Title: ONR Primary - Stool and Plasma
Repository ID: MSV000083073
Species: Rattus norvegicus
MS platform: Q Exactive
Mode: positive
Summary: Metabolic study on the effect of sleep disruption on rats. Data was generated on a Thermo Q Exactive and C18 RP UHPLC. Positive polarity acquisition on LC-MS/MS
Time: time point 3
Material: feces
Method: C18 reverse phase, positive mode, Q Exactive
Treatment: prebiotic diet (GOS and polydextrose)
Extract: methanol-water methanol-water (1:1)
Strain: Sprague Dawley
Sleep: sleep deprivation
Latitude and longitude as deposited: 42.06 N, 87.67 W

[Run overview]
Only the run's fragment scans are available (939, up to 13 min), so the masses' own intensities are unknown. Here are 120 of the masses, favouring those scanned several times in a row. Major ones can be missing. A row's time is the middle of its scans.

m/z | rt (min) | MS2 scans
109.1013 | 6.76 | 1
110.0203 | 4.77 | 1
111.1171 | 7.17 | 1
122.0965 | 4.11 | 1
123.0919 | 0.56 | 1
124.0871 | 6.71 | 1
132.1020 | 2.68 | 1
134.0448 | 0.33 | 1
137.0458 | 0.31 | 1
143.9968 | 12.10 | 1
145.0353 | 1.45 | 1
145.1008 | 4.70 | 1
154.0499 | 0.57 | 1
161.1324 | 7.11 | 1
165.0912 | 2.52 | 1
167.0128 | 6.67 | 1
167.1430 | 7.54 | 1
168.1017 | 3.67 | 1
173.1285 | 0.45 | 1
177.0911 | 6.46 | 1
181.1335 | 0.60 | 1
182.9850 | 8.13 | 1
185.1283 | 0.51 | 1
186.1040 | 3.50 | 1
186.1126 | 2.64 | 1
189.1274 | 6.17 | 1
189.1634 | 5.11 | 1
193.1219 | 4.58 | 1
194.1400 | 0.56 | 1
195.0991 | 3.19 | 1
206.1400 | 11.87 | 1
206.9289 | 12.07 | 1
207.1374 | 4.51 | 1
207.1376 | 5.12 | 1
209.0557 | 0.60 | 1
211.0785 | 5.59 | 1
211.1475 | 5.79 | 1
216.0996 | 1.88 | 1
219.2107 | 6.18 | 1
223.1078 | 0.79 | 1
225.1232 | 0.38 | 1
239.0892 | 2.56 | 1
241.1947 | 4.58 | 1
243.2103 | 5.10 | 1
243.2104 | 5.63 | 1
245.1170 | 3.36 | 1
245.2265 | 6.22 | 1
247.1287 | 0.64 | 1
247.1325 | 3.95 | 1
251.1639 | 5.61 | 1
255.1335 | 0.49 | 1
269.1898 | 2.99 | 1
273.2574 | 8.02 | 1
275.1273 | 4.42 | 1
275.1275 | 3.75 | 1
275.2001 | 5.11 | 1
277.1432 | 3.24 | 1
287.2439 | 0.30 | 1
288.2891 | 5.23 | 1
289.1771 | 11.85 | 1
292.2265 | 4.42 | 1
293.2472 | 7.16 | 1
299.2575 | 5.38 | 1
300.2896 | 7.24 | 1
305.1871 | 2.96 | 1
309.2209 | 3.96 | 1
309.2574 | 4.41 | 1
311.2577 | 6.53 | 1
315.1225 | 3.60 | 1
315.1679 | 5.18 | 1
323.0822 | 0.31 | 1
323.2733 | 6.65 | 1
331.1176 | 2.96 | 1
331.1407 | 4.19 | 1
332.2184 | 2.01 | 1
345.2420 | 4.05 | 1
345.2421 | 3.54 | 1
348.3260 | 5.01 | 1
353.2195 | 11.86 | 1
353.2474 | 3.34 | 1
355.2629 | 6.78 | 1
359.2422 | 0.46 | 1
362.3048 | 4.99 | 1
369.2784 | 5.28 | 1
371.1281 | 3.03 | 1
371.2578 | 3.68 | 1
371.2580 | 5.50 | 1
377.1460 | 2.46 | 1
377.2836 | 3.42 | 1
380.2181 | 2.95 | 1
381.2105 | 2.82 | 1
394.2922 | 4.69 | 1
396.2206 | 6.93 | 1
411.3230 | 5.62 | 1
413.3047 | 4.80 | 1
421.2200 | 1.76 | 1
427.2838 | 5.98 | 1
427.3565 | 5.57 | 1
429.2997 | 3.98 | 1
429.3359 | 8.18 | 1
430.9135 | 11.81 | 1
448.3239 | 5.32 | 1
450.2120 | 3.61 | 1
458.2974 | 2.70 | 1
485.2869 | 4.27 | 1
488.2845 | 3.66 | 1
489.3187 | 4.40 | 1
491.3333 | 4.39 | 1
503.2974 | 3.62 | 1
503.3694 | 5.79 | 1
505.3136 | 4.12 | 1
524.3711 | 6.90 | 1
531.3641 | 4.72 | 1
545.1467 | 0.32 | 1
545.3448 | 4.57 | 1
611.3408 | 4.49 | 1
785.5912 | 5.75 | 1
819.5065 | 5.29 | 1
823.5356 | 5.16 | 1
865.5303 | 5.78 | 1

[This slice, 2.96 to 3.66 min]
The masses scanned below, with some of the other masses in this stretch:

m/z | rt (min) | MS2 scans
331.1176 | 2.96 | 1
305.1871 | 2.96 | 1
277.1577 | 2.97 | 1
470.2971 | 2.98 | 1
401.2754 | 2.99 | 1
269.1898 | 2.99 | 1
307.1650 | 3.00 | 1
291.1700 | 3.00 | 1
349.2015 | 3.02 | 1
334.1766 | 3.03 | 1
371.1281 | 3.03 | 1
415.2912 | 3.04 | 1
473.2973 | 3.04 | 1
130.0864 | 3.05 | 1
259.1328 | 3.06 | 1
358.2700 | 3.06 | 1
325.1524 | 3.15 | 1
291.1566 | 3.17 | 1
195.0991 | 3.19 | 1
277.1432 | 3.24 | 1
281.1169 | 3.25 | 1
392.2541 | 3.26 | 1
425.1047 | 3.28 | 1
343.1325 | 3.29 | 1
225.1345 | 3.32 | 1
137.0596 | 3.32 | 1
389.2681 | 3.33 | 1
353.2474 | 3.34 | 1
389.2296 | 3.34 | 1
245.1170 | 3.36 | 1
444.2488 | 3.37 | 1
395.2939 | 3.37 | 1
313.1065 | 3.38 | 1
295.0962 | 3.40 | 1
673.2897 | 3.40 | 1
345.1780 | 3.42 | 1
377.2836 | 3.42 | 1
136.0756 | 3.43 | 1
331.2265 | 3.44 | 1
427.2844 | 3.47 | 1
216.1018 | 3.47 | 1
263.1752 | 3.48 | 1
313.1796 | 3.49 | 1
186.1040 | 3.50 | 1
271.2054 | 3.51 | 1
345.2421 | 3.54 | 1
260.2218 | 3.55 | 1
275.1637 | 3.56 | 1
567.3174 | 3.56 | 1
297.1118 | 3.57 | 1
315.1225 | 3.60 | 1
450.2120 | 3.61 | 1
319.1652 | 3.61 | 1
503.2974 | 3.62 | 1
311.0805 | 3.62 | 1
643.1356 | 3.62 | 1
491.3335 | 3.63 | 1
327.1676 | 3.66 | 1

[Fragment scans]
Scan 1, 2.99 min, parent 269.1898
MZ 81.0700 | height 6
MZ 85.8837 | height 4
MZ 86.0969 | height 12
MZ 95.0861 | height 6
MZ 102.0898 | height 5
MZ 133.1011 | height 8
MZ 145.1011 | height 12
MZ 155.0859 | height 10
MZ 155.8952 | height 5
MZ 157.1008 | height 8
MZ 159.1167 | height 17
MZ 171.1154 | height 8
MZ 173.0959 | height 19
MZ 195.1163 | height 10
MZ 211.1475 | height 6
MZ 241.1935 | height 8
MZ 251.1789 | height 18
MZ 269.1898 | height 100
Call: Losses from the precursor: H2O to 251.1789. Fragments with one fitting formula: 159.1167 C12H15+, 157.1008 C12H13+, 155.0859 C12H11+, 145.1011 C11H13+, 133.1011 C10H13+, 95.0861 C7H11+, 81.0700 C6H9+. Formula: undetermined. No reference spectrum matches.

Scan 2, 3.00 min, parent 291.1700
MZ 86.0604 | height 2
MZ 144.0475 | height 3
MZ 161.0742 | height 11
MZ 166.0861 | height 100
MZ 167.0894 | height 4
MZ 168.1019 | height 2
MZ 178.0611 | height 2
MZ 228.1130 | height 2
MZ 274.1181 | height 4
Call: Best ion formula, uncertain: C16H23N2O3+.
Peak formulas, by exact mass: 166.0861 = C9H12NO2+

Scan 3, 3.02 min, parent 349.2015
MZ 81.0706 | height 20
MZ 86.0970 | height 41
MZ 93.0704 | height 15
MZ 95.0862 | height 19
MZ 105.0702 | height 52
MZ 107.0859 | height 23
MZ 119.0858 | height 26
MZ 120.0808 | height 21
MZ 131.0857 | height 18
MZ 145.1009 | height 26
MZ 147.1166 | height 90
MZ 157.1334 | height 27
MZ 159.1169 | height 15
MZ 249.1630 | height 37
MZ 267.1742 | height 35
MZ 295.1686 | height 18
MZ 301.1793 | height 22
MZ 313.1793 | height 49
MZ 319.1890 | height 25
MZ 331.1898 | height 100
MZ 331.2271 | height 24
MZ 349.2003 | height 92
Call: Fragments with one fitting formula: 159.1169 C12H15+, 157.1334 C8H17N2O+, 147.1166 C11H15+, 145.1009 C11H13+, 131.0857 C10H11+, 120.0808 C8H10N+, 119.0858 C9H11+, 107.0859 C8H11+, 105.0702 C8H9+, 95.0862 C7H11+, 93.0704 C7H9+, 86.0970 C5H12N+, 81.0706 C6H9+. Possible markers: 120.0808 (phenylalanine immonium), 86.0970 (leucine or isoleucine immonium). Formula: undetermined. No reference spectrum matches.

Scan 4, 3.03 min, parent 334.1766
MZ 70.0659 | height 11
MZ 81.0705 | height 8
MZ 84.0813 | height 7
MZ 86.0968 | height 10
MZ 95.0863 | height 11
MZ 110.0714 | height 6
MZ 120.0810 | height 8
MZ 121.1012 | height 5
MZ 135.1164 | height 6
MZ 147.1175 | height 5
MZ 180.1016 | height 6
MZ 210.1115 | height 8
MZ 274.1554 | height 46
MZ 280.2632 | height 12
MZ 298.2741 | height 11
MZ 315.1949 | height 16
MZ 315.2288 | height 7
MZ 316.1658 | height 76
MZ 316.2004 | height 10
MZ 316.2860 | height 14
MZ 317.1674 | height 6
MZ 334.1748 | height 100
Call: Best ion formula, uncertain: C17H24N3O4+.
Peak formulas, by exact mass: 334.1748 = C17H24N3O4+ (precursor); 316.1658 = C17H22N3O3+ loss of H2O; 274.1554 = C15H20N3O2+ loss of C2H4O2; 180.1016 = C10H14NO2+; 147.1175 = C11H15+; 135.1164 = C10H15+; 121.1012 = C9H13+; 120.0810 = C8H10N+; 110.0714 = C5H8N3+; 95.0863 = C7H11+; 86.0968 = C5H12N+; 84.0813 = C5H10N+; 81.0705 = C6H9+; 70.0659 = C4H8N+

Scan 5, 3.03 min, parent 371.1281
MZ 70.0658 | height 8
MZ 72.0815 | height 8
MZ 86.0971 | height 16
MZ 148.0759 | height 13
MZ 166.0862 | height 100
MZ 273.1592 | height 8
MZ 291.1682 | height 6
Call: Fragments with one fitting formula: 86.0971 C5H12N+, 72.0815 C4H10N+, 70.0658 C4H8N+. Possible markers: 86.0971 (leucine or isoleucine immonium). Formula candidates: C18H25Cl2N2O2+, score 0.10. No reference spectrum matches.

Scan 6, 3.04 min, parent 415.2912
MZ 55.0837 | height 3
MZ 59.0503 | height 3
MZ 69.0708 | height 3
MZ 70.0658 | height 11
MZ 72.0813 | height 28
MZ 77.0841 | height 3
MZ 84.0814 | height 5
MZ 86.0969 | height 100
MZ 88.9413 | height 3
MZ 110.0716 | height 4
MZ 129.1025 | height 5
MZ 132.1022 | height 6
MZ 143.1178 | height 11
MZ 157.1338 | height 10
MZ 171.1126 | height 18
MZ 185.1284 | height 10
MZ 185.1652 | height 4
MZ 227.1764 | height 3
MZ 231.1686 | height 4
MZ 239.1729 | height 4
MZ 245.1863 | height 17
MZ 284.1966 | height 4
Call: Tentatively CC(C)CC(NC(=O)C(CC(C)C)NC(=O)C(NC(=O)C(C)N)C(C)C)C(=O)O or a related isomer (C20H38N4O5, [M+H]+). Class: Polypeptides.
Peak formulas, by exact mass: 284.1966 = C14H26N3O3+; 245.1863 = C12H25N2O3+; 185.1652 = C10H21N2O+; 185.1284 = C9H17N2O2+; 171.1126 = C8H15N2O2+; 157.1338 = C8H17N2O+; 143.1178 = C7H15N2O+; 132.1022 = C6H14NO2+; 129.1025 = C6H13N2O+; 86.0969 = C5H12N+; 84.0814 = C5H10N+; 72.0813 = C4H10N+; 70.0658 = C4H8N+

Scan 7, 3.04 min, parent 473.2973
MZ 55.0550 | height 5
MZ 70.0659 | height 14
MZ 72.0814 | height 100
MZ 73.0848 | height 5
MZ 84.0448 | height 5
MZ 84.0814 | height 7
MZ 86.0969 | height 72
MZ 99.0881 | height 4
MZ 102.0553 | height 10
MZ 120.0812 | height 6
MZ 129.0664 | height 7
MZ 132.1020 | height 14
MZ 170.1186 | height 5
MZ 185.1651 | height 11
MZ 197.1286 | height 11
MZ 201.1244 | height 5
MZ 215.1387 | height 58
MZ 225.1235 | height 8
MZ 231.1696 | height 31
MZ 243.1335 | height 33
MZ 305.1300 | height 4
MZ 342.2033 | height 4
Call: Likely formula C22H40N4O7 ([M+H]+, ion C22H41N4O7+).
Peak formulas, by exact mass: 342.2033 = C16H28N3O5+; 243.1335 = C11H19N2O4+; 225.1235 = C11H17N2O3+; 215.1387 = C10H19N2O3+; 201.1244 = C9H17N2O3+; 197.1286 = C10H17N2O2+; 185.1651 = C10H21N2O+; 170.1186 = C9H16NO2+; 132.1020 = C6H14NO2+; 129.0664 = C5H9N2O2+; 120.0812 = C8H10N+; 102.0553 = C4H8NO2+; 86.0969 = C5H12N+; 84.0814 = C5H10N+; 84.0448 = C4H6NO+; 72.0814 = C4H10N+; 70.0659 = C4H8N+; 55.0550 = C4H7+

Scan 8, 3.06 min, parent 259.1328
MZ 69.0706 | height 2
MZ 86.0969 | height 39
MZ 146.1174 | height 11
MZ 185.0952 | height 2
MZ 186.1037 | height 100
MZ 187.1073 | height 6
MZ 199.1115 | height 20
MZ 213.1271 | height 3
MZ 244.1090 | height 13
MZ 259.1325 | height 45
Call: Losses from the precursor: C2H4O2 to 199.1115. Fragments with one fitting formula: 86.0969 C5H12N+. Possible markers: 86.0969 (leucine or isoleucine immonium). Formula: undetermined. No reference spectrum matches.

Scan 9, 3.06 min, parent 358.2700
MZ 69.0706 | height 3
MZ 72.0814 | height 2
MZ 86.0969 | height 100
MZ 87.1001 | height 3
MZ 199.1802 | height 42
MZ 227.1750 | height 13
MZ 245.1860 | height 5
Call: Likely formula C18H35N3O4 ([M+H]+, ion C18H36N3O4+).
Peak formulas, by exact mass: 245.1860 = C12H25N2O3+; 227.1750 = C12H23N2O2+; 199.1802 = C11H23N2O+; 86.0969 = C5H12N+
Ranked candidates for C18H35N3O4 [M+H]+: Leu-leu-leu, CC(C)CC(N)C(=O)NC(CC(C)C)C(=O)NC(CC(C)C)C(=O)O (15%); Ile-Ile-Ile, CCC(C)C(N)C(=O)NC(C(=O)NC(C(=O)O)C(C)CC)C(C)CC (4%); not listed (81%)

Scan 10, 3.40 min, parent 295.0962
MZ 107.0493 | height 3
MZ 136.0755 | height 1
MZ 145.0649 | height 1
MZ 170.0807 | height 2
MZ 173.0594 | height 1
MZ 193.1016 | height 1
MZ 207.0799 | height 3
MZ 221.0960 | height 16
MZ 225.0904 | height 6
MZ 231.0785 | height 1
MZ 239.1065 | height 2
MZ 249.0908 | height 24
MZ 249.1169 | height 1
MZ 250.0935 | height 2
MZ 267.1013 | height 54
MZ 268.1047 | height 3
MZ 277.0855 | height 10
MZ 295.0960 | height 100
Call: The ion is C18H15O4+.
Peak formulas, by exact mass: 295.0960 = C18H15O4+ (precursor); 277.0855 = C18H13O3+ loss of H2O; 267.1013 = C17H15O3+ loss of CO; 249.0908 = C17H13O2+ loss of CH2O2; 225.0904 = C15H13O2+ loss of C3H2O2; 221.0960 = C16H13O+ loss of C2H2O3; 207.0799 = C15H11O+ loss of C3H4O3; 107.0493 = C7H7O+

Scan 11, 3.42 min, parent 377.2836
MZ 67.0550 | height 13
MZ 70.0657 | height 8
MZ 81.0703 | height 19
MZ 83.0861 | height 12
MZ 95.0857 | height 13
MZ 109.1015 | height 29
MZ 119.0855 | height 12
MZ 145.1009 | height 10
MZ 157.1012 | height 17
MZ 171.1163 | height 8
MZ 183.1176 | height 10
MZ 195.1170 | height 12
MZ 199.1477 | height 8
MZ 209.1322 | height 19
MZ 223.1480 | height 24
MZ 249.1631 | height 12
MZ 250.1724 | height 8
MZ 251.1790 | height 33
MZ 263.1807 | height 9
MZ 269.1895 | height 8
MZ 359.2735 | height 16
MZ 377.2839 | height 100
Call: Formula only (level 4): ion C27H37O+; adduct uncertain.
Peak formulas, by exact mass: 377.2839 = C27H37O+ (precursor); 359.2735 = C27H35+ loss of H2O; 269.1895 = C19H25O+; 263.1807 = C20H23+; 251.1790 = C19H23+; 250.1724 = C19H22+•; 223.1480 = C17H19+; 209.1322 = C16H17+; 199.1477 = C15H19+; 195.1170 = C15H15+; 183.1176 = C14H15+; 171.1163 = C13H15+; 157.1012 = C12H13+; 145.1009 = C11H13+; 119.0855 = C9H11+; 109.1015 = C8H13+; 95.0857 = C7H11+; 83.0861 = C6H11+; 81.0703 = C6H9+; 67.0550 = C5H7+

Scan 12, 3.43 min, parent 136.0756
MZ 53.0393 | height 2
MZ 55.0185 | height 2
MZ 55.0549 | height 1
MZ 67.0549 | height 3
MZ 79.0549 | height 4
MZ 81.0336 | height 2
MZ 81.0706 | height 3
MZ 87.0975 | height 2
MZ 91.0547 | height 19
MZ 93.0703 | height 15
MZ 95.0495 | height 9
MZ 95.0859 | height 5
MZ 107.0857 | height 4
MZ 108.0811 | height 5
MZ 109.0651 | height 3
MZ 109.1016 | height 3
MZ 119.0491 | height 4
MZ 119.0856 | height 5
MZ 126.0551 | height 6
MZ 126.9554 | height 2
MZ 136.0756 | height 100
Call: The ion is C8H10NO+.
Peak formulas, by exact mass: 136.0756 = C8H10NO+ (precursor); 119.0491 = C8H7O+ loss of NH3; 109.0651 = C7H9O+ loss of HCN; 108.0811 = C7H10N+ loss of CO; 95.0495 = C6H7O+ loss of C2H3N; 93.0703 = C7H9+ loss of HNCO; 91.0547 = C7H7+ loss of CH3NO; 81.0706 = C6H9+ loss of C2HNO; 81.0336 = C5H5O+ loss of C3H5N; 79.0549 = C6H7+ loss of C2H3NO; 67.0549 = C5H7+ loss of C3H3NO; 55.0549 = C4H7+ loss of C4H3NO; 55.0185 = C3H3O+ loss of C5H7N; 53.0393 = C4H5+ loss of C4H5NO

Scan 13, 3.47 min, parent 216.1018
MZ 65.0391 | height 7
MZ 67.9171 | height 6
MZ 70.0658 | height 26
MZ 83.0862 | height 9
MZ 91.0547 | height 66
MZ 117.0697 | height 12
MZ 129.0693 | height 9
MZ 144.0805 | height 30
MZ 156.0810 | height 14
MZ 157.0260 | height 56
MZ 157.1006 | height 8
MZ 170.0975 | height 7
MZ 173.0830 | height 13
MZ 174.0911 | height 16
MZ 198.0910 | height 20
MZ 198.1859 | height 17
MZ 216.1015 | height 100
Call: The ion is C13H14NO2+.
Peak formulas, by exact mass: 216.1015 = C13H14NO2+ (precursor); 198.0910 = C13H12NO+ loss of H2O; 174.0911 = C11H12NO+ loss of C2H2O; 173.0830 = C11H11NO+•; 170.0975 = C12H12N+ loss of CH2O2; 157.1006 = C12H13+ loss of CHNO2; 156.0810 = C11H10N+ loss of C2H4O2; 144.0805 = C10H10N+ loss of C3H4O2; 129.0693 = C10H9+ loss of C3H5NO2; 117.0697 = C9H9+ loss of C4H5NO2; 91.0547 = C7H7+; 70.0658 = C4H8N+; 65.0391 = C5H5+

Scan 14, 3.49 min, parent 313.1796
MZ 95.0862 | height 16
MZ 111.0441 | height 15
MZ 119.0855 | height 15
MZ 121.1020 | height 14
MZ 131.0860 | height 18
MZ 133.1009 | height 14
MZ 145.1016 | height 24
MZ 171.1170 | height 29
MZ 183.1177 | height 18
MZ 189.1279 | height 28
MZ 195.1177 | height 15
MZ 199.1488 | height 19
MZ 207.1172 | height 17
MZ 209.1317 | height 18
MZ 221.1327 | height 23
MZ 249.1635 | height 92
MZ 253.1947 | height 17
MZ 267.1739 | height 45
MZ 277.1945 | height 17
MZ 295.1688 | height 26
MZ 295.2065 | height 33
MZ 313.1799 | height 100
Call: The ion is C20H25O3+.
Peak formulas, by exact mass: 313.1799 = C20H25O3+ (precursor); 295.1688 = C20H23O2+ loss of H2O; 267.1739 = C19H23O+ loss of CH2O2; 249.1635 = C19H21+ loss of CH2O2 + H2O; 221.1327 = C17H17+ loss of C3H8O3; 207.1172 = C16H15+; 199.1488 = C15H19+; 195.1177 = C15H15+; 189.1279 = C13H17O+; 183.1177 = C14H15+; 171.1170 = C13H15+; 145.1016 = C11H13+; 133.1009 = C10H13+; 131.0860 = C10H11+; 121.1020 = C9H13+; 119.0855 = C9H11+; 111.0441 = C6H7O2+; 95.0862 = C7H11+

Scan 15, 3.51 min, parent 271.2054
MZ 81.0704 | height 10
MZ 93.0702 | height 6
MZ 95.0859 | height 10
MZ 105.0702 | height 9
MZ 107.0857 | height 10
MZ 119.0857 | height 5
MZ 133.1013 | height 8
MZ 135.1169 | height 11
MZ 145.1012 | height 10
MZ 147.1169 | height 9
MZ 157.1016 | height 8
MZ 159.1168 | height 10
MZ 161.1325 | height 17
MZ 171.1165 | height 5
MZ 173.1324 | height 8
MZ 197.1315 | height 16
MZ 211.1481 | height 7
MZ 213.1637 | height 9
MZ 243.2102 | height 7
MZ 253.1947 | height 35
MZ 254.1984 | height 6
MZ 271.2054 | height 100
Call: The ion is C19H27O+. Class: Steroids and steroid derivatives.
Peak formulas, by exact mass: 271.2054 = C19H27O+ (precursor); 253.1947 = C19H25+ loss of H2O; 243.2102 = C18H27+ loss of CO; 213.1637 = C16H21+ loss of C3H6O; 211.1481 = C16H19+ loss of C3H8O; 173.1324 = C13H17+ loss of C6H10O; 171.1165 = C13H15+; 161.1325 = C12H17+; 159.1168 = C12H15+; 157.1016 = C12H13+; 147.1169 = C11H15+; 145.1012 = C11H13+; 135.1169 = C10H15+; 133.1013 = C10H13+; 119.0857 = C9H11+; 107.0857 = C8H11+; 105.0702 = C8H9+; 95.0859 = C7H11+; 93.0702 = C7H9+; 81.0704 = C6H9+

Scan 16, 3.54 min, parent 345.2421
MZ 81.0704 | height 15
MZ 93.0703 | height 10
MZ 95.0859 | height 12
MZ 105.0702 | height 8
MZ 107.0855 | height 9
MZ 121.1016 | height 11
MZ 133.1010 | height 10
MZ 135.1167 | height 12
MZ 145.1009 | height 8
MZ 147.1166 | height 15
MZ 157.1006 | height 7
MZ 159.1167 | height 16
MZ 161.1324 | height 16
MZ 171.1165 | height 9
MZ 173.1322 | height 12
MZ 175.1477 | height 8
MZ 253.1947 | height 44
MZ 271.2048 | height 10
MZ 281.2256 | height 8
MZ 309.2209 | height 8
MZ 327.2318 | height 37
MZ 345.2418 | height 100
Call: Level 3: related to the [M+H-H2O]+ ion of Deoxycholic acid, CC(CCC(=O)O)C1CCC2C3CCC4CC(O)CCC4(C)C3CC(O)C12C, with -C2H6 (-30.0470 Da). Ion formula C22H33O3+. Treat the relationship as a lead only.
Peak formulas, by exact mass: 345.2418 = C22H33O3+ (precursor); 327.2318 = C22H31O2+ loss of H2O; 309.2209 = C22H29O+ loss of 2 H2O; 175.1477 = C13H19+; 173.1322 = C13H17+; 171.1165 = C13H15+; 161.1324 = C12H17+; 159.1167 = C12H15+; 157.1006 = C12H13+; 147.1166 = C11H15+; 145.1009 = C11H13+; 135.1167 = C10H15+; 133.1010 = C10H13+; 121.1016 = C9H13+; 107.0855 = C8H11+; 105.0702 = C8H9+; 95.0859 = C7H11+; 93.0703 = C7H9+; 81.0704 = C6H9+

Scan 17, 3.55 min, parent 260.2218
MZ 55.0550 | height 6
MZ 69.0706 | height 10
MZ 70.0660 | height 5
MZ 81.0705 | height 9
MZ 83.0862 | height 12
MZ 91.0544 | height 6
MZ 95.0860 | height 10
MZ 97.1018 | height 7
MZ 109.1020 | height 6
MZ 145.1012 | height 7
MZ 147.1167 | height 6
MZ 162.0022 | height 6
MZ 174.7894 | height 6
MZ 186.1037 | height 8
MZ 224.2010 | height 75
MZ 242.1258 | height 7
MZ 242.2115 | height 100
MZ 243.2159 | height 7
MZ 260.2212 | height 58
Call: Likely formula C14H29NO3 ([M+H]+, ion C14H30NO3+). Class: Fatty Acyls.
Peak formulas, by exact mass: 260.2212 = C14H30NO3+ (precursor); 242.2115 = C14H28NO2+ loss of H2O; 224.2010 = C14H26NO+ loss of 2 H2O; 147.1167 = C11H15+; 109.1020 = C8H13+; 97.1018 = C7H13+; 95.0860 = C7H11+; 91.0544 = C7H7+; 83.0862 = C6H11+; 81.0705 = C6H9+; 70.0660 = C4H8N+; 69.0706 = C5H9+; 55.0550 = C4H7+

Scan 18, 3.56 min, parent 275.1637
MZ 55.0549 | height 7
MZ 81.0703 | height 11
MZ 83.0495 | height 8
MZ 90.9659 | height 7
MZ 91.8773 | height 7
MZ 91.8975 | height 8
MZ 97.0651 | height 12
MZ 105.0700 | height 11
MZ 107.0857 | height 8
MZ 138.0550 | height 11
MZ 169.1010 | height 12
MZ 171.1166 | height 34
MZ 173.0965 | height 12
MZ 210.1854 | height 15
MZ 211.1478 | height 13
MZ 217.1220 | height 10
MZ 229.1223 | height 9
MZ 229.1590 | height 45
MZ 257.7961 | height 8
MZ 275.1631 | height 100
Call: The ion is C17H23O3+.
Peak formulas, by exact mass: 275.1631 = C17H23O3+ (precursor); 229.1590 = C16H21O+ loss of CH2O2; 229.1223 = C15H17O2+ loss of C2H6O; 217.1220 = C14H17O2+ loss of C3H6O; 211.1478 = C16H19+ loss of CH2O2 + H2O; 173.0965 = C12H13O+; 171.1166 = C13H15+; 169.1010 = C13H13+; 107.0857 = C8H11+; 105.0700 = C8H9+; 97.0651 = C6H9O+; 83.0495 = C5H7O+; 81.0703 = C6H9+; 55.0549 = C4H7+
Ranked candidates for C17H22O3 [M+H]+: CC12CCC3C4COC(=O)C=C4CCC3C1CCC2=O (6%); C=C1C(=O)OC2C1CCC(C(C)=O)=CCCC1(C)CC21 (4%); not listed (90%)

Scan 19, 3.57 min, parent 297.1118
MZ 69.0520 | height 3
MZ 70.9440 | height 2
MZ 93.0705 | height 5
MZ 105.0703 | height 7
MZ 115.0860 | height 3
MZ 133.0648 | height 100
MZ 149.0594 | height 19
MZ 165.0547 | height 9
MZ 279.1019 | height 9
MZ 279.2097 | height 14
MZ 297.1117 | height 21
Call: The ion is C18H17O4+.
Peak formulas, by exact mass: 297.1117 = C18H17O4+ (precursor); 279.1019 = C18H15O3+ loss of H2O; 165.0547 = C9H9O3+; 149.0594 = C9H9O2+; 133.0648 = C9H9O+; 105.0703 = C8H9+; 93.0705 = C7H9+

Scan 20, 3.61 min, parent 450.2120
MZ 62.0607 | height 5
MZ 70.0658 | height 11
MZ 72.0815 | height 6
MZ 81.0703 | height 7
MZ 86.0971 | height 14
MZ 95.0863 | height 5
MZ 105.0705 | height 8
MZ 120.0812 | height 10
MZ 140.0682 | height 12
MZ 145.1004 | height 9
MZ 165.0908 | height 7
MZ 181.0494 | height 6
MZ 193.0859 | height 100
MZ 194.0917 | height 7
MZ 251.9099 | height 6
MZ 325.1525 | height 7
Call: Best ion formula, uncertain: C23H32NO8+.
Peak formulas, by exact mass: 193.0859 = C11H13O3+; 181.0494 = C9H9O4+; 165.0908 = C10H13O2+; 105.0705 = C8H9+; 95.0863 = C7H11+; 81.0703 = C6H9+

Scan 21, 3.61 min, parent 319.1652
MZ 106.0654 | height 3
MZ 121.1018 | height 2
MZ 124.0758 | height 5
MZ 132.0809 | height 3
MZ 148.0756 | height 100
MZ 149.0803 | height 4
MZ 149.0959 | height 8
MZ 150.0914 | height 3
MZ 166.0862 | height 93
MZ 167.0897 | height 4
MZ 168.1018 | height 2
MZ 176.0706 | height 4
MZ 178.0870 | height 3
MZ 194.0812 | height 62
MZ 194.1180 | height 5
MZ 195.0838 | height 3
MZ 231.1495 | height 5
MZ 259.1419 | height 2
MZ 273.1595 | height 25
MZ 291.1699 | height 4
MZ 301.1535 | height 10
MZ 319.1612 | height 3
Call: Likely formula C17H22N2O4 ([M+H]+, ion C17H23N2O4+).
Peak formulas, by exact mass: 273.1595 = C16H21N2O2+ loss of CH2O2; 231.1495 = C14H19N2O+ loss of C3H4O3; 194.1180 = C11H16NO2+; 194.0812 = C10H12NO3+; 166.0862 = C9H12NO2+; 149.0959 = C10H13O+; 148.0756 = C9H10NO+; 124.0758 = C7H10NO+

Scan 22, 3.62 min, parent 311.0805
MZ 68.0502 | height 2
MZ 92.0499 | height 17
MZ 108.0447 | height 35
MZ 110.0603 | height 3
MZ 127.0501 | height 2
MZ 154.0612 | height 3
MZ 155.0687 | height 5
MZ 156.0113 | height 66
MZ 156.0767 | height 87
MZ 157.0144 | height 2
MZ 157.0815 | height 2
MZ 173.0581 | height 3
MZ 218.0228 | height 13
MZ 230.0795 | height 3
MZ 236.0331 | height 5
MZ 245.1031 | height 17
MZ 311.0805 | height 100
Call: [M+H]+, C12H14N4O4S, COc1cc(NS(=O)(=O)c2ccc(N)cc2)nc(OC)n1, Sulfadimethoxine [level 2] Could also be Sulfadoxine (COc1ncnc(NS(=O)(=O)c2ccc(N)cc2)c1OC).
Peak formulas, by exact mass: 311.0805 = C12H15N4O4S+ (precursor); 245.1031 = C12H13N4O2+ loss of H2O2S; 218.0228 = C6H8N3O4S+ loss of C6H7N; 156.0767 = C6H10N3O2+; 156.0113 = C6H6NO2S+; 154.0612 = C6H8N3O2+; 127.0501 = C5H7N2O2+; 110.0603 = C6H8NO+; 108.0447 = C6H6NO+; 92.0499 = C6H6N+

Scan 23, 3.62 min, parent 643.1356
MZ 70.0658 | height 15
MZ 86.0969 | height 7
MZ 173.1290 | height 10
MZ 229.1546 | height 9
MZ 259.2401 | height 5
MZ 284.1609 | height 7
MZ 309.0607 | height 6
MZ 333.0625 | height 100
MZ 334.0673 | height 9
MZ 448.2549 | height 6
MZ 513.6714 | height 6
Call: Comes out with scan 22, and the two masses fit one molecule, C12H14N4O4S, as [M+H]+ there and [2M+Na]+ here. [2M+Na]+ of C12H14N4O4S, probably Sulfadimethoxine, COc1cc(NS(=O)(=O)c2ccc(N)cc2)nc(OC)n1. Class: Benzene and substituted derivatives. Another ion of the same compound would help confirm this.
Peak formulas, by exact mass: 284.1609 = C13H22N3O4+; 229.1546 = C11H21N2O3+; 173.1290 = C8H17N2O2+; 86.0969 = C5H12N+; 70.0658 = C4H8N+

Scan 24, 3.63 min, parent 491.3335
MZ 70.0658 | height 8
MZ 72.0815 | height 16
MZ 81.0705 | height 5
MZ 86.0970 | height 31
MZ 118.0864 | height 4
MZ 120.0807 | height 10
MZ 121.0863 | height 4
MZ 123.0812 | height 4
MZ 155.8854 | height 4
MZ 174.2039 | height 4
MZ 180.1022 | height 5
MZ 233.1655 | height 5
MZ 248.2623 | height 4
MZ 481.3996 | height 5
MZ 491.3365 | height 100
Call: Fragments with one fitting formula: 123.0812 C8H11O+, 120.0807 C8H10N+, 118.0864 C5H12NO2+, 86.0970 C5H12N+, 81.0705 C6H9+, 72.0815 C4H10N+, 70.0658 C4H8N+. Possible markers: 120.0807 (phenylalanine immonium), 86.0970 (leucine or isoleucine immonium), 70.0658 (proline immonium). Formula: undetermined. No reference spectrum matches.

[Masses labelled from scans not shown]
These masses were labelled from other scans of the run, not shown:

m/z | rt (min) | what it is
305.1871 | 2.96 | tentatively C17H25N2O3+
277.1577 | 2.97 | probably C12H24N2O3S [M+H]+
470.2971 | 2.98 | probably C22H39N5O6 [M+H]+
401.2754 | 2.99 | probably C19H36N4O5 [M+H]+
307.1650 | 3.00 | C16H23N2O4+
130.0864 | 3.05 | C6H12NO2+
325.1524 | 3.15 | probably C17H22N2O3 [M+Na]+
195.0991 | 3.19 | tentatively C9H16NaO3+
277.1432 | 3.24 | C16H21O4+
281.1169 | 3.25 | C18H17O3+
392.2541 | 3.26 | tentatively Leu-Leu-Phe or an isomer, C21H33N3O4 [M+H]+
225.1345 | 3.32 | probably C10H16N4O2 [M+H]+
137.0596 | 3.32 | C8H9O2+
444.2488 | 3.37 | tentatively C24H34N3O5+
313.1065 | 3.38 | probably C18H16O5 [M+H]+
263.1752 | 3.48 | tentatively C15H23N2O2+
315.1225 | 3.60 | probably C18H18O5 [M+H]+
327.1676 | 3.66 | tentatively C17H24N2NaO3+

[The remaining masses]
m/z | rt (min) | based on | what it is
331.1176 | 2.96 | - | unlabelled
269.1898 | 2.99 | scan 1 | unlabelled
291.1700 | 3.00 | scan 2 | tentatively C16H23N2O3+
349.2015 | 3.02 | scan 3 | unlabelled
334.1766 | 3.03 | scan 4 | tentatively C17H24N3O4+
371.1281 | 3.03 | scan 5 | unlabelled
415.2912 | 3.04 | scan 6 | tentatively CC(C)CC(NC(=O)C(CC(C)C)NC(=O)C(NC(=O)C(C)N)C(C)C)C(=O)O or an isomer, C20H38N4O5 [M+H]+
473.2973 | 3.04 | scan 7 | probably C22H40N4O7 [M+H]+
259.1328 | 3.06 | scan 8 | unlabelled
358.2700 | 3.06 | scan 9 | probably C18H35N3O4 [M+H]+
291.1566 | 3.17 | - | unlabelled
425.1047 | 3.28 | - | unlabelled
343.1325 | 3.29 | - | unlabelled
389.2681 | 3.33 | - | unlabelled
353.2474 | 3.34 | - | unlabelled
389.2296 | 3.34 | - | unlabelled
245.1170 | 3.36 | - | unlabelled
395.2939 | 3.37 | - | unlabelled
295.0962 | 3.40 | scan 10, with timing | probably [M+H-H2O]+ of the molecule that gives 313.1065 (C18H16O5)
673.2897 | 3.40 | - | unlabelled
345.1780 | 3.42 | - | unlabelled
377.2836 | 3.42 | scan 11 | C27H37O+
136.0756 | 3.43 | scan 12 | C8H10NO+
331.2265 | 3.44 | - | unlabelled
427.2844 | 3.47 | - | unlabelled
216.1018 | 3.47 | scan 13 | C13H14NO2+
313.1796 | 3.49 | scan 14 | C20H25O3+
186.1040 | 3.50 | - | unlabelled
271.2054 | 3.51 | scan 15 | C19H27O+
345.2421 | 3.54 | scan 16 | C22H33O3+
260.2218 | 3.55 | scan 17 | probably C14H29NO3 [M+H]+
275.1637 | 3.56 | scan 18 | C17H23O3+
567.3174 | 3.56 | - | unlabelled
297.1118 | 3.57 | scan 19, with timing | probably [M+H-H2O]+ of the molecule that gives 315.1225 (C18H18O5)
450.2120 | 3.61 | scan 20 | tentatively C23H32NO8+
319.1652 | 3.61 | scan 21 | probably C17H22N2O4 [M+H]+
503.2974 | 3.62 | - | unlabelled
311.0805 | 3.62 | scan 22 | putatively Sulfadimethoxine or an isomer, C12H14N4O4S [M+H]+, often an added standard
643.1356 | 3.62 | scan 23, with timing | probably [2M+Na]+ of the molecule that gives 311.0805 (putatively Sulfadimethoxine or an isomer), often an added standard
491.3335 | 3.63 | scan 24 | unlabelled

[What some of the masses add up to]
- At 3.38 min, 2 masses probably come from one molecule, C18H16O5: 313.1065 [M+H]+ and 295.0962 [M+H-H2O]+.
- At 3.60 min, 2 masses probably come from one molecule, C18H18O5: 315.1225 [M+H]+ and 297.1118 [M+H-H2O]+.
- At 3.62 min, 2 masses probably come from one molecule, putatively Sulfadimethoxine or an isomer (C12H14N4O4S), often an added standard: 311.0805 [M+H]+ and 643.1356 [2M+Na]+.